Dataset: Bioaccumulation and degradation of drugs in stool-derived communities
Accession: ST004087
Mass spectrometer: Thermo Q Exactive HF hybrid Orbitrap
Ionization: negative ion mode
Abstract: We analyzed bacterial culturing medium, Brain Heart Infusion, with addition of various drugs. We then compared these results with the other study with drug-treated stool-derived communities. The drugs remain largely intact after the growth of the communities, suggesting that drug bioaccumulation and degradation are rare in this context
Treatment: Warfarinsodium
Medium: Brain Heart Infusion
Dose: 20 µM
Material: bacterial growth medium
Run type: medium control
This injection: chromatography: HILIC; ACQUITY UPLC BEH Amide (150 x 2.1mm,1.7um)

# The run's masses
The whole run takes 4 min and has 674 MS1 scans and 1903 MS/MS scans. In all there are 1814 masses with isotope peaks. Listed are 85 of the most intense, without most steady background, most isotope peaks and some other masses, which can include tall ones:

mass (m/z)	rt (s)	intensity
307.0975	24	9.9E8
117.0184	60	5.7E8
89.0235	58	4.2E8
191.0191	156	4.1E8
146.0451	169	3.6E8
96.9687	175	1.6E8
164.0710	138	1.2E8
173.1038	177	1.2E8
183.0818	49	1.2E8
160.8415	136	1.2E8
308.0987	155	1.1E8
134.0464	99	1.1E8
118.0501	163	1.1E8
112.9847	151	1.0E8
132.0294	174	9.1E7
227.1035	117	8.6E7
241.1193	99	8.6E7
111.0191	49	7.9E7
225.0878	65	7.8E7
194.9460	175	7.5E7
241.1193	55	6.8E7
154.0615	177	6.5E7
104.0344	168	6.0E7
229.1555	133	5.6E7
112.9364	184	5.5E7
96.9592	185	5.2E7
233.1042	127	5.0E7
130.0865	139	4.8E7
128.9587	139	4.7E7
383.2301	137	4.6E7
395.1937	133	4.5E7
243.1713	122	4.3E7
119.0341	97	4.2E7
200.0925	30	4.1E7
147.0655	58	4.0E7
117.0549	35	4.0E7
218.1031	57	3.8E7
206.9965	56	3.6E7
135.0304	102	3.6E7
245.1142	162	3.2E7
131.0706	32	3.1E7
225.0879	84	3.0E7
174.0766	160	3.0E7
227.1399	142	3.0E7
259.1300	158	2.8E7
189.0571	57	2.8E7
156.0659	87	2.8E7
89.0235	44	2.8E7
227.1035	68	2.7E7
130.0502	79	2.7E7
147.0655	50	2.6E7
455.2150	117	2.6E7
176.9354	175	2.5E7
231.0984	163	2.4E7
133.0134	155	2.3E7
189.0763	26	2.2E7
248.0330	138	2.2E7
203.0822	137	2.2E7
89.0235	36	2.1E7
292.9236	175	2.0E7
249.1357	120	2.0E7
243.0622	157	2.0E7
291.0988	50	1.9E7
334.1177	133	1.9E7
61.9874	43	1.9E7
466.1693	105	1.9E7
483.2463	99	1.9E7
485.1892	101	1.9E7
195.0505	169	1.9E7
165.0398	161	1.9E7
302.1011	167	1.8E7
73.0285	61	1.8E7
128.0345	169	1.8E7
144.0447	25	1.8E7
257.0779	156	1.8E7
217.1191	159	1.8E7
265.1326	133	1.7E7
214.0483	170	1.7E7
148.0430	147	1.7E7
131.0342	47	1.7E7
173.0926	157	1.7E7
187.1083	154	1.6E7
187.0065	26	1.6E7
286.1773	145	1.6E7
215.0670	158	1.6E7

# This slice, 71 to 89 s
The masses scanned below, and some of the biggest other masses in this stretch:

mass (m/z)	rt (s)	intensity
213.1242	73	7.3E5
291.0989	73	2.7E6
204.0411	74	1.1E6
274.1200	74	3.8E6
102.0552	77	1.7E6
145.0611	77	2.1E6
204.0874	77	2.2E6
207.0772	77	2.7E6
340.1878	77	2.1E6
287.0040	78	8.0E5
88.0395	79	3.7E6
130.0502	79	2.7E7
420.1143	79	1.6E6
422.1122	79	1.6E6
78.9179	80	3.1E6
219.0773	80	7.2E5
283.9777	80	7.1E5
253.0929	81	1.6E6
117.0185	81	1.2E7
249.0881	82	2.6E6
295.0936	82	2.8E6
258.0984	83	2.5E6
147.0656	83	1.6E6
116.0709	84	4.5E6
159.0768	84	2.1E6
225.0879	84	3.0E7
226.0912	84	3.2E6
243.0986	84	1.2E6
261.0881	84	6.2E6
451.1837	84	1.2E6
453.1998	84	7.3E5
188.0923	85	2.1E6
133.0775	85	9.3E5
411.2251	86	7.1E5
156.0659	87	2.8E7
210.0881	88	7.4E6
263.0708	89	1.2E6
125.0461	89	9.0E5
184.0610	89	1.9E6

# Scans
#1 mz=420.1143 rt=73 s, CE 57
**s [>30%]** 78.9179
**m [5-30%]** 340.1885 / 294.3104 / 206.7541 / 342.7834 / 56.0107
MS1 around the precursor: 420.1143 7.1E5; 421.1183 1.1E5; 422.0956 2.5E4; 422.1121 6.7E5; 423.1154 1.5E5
Best ion formula, uncertain: C17H23BrN7O-. A better scan would help confirm this.
Fragment ions: m/z 78.9179 Br- | m/z 340.1885 C17H22N7O-

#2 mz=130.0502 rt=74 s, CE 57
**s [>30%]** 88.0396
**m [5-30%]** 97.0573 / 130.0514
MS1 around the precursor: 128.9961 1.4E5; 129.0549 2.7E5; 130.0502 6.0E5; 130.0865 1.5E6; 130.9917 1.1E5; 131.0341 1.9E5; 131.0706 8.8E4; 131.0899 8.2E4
Composition C5H8NO3-; not identified further. A better scan would help confirm this. The spectrum may be mixed.
Fragment ions: m/z 88.0396 C3H6NO2- | m/z 130.0514 precursor
Candidates for C5H9NO3 [M-H]-, with the chance of each: 20% N-acetylalanine, CC(=O)NC(C)C(=O)O | 7% N-Acetyl-beta-alanine, CC(=O)NCCC(=O)O | 73% not listed

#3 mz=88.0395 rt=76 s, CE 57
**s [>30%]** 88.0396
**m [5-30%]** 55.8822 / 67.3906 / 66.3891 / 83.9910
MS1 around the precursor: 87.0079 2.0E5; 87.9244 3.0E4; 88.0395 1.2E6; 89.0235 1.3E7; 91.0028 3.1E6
Best ion formula, uncertain: C3H6NO2-. May be an in-source fragment.

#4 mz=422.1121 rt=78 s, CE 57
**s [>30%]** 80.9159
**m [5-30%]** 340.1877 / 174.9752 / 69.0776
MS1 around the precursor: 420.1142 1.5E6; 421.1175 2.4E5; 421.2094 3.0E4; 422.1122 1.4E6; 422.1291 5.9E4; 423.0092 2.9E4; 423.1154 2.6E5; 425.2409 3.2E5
Best ion formula, uncertain: C17H23BrN7O-. The selected precursor is its M+2 isotope peak.

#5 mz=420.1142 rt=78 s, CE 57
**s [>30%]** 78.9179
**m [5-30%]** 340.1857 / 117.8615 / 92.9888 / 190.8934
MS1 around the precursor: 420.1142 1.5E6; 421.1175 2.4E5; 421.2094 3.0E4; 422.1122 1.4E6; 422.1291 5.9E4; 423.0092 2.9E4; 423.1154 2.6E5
Best ion formula, uncertain: C17H23BrN7O-. A better scan would help confirm this.
Fragment ions: m/z 78.9179 Br- | m/z 340.1857 C17H22N7O-

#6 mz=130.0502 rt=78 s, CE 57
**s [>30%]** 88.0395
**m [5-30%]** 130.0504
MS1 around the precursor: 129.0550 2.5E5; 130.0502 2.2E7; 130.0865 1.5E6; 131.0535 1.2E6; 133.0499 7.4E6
Composition C5H8NO3-; not identified further. A better scan would help confirm this.
Fragment ions: m/z 88.0395 C3H6NO2- | m/z 130.0504 precursor
Candidates for C5H9NO3 [M-H]-, with the chance of each: 19% N-acetylalanine, CC(=O)NC(C)C(=O)O | 81% not listed

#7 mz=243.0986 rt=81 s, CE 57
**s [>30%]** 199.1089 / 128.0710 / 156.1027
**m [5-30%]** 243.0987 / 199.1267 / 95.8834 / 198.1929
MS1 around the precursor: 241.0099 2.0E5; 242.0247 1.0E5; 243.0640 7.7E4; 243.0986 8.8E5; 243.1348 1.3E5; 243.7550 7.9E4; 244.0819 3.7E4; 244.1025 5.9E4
Best ion formula, uncertain: C10H15N2O5-.
Fragment ions: m/z 128.0710 C6H10NO2- | m/z 156.1027 C8H14NO2- | m/z 199.1089 C9H15N2O3- | m/z 243.0987 precursor

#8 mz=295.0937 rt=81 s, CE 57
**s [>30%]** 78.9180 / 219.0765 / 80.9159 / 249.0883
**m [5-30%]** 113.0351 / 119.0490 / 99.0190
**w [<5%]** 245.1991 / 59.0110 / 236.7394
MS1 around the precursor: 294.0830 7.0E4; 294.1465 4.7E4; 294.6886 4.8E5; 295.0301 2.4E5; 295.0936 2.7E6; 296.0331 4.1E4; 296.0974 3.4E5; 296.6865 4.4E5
Best ion formula, uncertain: C13H15N2O6-.

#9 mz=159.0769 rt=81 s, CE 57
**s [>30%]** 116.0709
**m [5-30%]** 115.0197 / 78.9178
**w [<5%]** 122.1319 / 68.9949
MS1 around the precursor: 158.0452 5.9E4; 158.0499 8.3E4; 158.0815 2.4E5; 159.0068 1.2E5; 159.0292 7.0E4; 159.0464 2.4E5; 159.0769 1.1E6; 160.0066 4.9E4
Likely formula C6H12N2O3 ([M-H]-, ion C6H11N2O3-). A better scan would help confirm this.
Fragment ions: m/z 116.0709 C5H10NO2-
Candidates for C6H12N2O3 [M-H]-, with the chance of each: 14% N-carbamoyl-valine, CC(C)C(NC(N)=O)C(=O)O | 3% 5-(carbamoylamino)pentanoic acid, NC(=O)NCCCCC(=O)O | 3% 4-(carbamoylamino)-2-methylbutanoic acid, CC(CCNC(N)=O)C(=O)O | 80% not listed

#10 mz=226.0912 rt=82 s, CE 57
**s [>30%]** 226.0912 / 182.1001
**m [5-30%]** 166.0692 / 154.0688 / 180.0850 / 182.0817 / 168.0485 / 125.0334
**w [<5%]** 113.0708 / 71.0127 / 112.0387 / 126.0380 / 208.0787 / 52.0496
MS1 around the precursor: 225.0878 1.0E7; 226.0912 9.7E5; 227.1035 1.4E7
Best ion formula, uncertain: C10H13N2O4-. The selected precursor is its M+1 isotope peak.

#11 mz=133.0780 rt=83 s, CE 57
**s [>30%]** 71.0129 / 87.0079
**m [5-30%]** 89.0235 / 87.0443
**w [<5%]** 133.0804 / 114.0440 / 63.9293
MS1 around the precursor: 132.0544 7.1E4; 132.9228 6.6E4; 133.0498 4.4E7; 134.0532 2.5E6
No annotation. The spectrum may be mixed.

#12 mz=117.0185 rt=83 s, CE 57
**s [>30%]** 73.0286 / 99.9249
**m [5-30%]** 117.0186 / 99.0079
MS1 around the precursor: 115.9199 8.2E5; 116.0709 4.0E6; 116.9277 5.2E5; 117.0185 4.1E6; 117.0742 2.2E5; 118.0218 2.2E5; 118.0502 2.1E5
Likely Succinic acid, O=C(O)CCC(=O)O (C4H6O4, [M-H]-).
Fragment ions: m/z 73.0286 C3H5O2- | m/z 99.0079 C4H3O3- | m/z 117.0186 precursor
Candidates for C4H6O4 [M-H]-, with the chance of each: 75% Succinic acid, O=C(O)CCC(=O)O | 25% not listed

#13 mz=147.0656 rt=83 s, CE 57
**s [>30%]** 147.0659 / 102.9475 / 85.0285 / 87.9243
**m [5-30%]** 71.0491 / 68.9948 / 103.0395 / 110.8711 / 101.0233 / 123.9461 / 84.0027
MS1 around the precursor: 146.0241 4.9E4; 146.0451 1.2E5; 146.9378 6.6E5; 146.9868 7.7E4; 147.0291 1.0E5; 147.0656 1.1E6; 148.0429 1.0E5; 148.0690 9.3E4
Best ion formula, uncertain: C6H11O4-.

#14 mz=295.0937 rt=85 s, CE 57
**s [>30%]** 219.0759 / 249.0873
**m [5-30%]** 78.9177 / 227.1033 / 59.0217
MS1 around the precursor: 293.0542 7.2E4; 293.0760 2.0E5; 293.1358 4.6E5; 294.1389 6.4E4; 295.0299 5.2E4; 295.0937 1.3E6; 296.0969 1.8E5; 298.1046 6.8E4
Composition C13H15N2O6-; not identified further. A better scan would help confirm this.
Fragment ions: m/z 219.0759 C11H11N2O3- | m/z 249.0873 C12H13N2O4-

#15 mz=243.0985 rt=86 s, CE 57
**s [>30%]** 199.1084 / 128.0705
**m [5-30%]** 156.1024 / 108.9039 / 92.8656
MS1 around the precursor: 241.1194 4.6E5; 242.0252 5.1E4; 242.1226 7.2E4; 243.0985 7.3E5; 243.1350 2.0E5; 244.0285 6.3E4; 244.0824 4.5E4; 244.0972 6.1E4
Best ion formula, uncertain: C10H15N2O5-.
Fragment ions: m/z 128.0705 C6H10NO2- | m/z 156.1024 C8H14NO2- | m/z 199.1084 C9H15N2O3-

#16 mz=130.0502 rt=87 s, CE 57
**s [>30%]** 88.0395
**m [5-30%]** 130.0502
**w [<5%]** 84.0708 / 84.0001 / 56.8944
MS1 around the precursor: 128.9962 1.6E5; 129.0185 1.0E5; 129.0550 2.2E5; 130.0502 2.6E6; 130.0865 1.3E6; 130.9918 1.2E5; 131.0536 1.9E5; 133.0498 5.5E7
Best ion formula, uncertain: C5H8NO3-.
Fragment ions: m/z 88.0395 C3H6NO2- | m/z 130.0502 precursor
Candidates for C5H9NO3 [M-H]-, with the chance of each: 22% N-acetylalanine, CC(=O)NC(C)C(=O)O | 5% N-Acetyl-beta-alanine, CC(=O)NCCC(=O)O | 73% not listed

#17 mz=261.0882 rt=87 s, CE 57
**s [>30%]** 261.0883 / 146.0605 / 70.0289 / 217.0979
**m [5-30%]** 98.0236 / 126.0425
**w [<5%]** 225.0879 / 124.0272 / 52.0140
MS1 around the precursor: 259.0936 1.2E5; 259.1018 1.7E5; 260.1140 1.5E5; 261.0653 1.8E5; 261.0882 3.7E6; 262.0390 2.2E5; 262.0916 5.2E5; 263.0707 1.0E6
[M-H]- of C13H14N2O4; a weak lead is O=C(O)CC1NC(=O)C(Cc2ccccc2)NC1=O or something close to it. Class: Carboxylic acids and derivatives.
Fragment ions: m/z 70.0289 C3H4NO- | m/z 98.0236 C4H4NO2- | m/z 146.0605 C9H8NO- | m/z 217.0979 C12H13N2O2- | m/z 261.0883 precursor

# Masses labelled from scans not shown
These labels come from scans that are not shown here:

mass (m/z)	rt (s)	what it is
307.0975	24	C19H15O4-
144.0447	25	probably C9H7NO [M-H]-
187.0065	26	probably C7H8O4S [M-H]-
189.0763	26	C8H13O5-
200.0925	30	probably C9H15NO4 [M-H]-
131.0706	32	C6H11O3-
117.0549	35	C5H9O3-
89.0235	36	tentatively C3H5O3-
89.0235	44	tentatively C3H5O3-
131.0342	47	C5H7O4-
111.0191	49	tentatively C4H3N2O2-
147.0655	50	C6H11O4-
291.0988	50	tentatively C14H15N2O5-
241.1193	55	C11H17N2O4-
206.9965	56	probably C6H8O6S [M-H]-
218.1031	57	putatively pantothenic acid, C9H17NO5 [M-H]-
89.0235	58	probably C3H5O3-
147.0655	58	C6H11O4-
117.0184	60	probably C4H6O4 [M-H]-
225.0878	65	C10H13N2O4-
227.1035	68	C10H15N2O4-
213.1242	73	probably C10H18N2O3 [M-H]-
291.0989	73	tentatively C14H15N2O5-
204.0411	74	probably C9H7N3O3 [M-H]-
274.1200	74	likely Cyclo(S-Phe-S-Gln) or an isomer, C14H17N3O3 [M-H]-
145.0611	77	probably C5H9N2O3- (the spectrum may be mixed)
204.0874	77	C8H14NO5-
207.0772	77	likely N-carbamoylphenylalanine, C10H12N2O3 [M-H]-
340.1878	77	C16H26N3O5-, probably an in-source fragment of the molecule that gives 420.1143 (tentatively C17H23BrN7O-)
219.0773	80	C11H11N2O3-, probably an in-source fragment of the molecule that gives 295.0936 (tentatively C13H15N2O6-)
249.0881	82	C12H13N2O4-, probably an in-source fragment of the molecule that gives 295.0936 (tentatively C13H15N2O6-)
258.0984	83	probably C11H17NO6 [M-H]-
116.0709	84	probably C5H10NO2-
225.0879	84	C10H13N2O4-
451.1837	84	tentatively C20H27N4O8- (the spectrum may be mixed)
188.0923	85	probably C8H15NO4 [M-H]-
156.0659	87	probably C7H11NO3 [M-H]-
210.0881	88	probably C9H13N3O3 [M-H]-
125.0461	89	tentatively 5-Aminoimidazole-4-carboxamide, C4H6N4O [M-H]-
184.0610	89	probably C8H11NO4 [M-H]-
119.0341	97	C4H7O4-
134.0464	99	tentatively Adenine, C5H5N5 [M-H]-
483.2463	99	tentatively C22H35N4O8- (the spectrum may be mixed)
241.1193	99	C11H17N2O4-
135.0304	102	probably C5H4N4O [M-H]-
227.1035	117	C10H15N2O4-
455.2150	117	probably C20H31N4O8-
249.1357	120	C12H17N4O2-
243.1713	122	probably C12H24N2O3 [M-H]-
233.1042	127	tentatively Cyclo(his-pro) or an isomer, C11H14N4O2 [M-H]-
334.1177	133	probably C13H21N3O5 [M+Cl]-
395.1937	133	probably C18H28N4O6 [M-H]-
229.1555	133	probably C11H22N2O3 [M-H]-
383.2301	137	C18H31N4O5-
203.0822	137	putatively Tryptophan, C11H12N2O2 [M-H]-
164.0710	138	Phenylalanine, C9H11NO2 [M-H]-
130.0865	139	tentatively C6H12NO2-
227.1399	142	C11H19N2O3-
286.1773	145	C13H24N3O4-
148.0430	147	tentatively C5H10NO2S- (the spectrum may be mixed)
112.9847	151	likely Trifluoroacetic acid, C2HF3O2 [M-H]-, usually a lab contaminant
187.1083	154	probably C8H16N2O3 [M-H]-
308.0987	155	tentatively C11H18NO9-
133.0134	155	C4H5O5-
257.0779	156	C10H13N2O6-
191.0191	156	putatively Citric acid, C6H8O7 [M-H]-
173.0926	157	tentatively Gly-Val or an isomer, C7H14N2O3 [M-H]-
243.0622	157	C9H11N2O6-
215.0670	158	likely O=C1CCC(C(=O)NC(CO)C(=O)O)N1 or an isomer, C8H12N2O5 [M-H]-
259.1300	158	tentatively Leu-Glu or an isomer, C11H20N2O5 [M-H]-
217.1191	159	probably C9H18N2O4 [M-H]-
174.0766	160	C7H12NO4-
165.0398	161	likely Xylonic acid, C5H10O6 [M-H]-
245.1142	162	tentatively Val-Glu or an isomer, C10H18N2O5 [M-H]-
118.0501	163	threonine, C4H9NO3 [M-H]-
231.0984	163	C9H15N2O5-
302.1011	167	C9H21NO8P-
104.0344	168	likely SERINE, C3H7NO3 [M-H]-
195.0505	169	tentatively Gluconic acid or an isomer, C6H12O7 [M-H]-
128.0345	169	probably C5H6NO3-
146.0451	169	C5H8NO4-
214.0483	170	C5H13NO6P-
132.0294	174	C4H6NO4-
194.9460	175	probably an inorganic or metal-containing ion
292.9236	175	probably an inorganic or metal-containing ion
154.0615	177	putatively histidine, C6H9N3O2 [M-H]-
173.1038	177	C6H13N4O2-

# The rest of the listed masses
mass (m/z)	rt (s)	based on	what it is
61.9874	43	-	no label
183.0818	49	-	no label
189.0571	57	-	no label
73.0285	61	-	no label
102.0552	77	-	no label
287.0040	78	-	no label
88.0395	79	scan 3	tentatively C3H6NO2-
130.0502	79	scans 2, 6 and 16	probably C5H8NO3- (the spectrum may be mixed)
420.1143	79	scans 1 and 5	tentatively C17H23BrN7O-
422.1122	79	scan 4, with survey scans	probably an isotope peak of 420.1143
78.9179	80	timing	probably an in-source fragment of the molecule that gives 420.1143 (tentatively C17H23BrN7O-)
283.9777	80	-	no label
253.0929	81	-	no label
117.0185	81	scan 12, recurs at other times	likely Succinic acid, C4H6O4 [M-H]- (perhaps background, or a peak's tail)
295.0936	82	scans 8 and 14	tentatively C13H15N2O6-
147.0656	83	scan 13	tentatively C6H11O4-
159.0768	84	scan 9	probably C6H12N2O3 [M-H]-
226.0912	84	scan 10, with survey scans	probably an isotope peak of 225.0879
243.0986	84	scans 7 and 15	tentatively C10H15N2O5-
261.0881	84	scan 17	tentatively O=C(O)CC1NC(=O)C(Cc2ccccc2)NC1=O or an isomer, C13H14N2O4 [M-H]-
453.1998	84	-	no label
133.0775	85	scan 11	no label
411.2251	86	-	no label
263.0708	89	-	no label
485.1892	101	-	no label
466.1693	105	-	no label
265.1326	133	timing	probably [M+Cl]- of the molecule that gives 229.1555 (C11H22N2O3)
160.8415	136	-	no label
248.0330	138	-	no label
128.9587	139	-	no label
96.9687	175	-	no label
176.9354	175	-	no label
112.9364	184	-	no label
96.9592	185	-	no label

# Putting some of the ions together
- At 133 s, 2 masses probably come from one molecule, C11H22N2O3: 229.1555 [M-H]- and 265.1326 [M+Cl]-.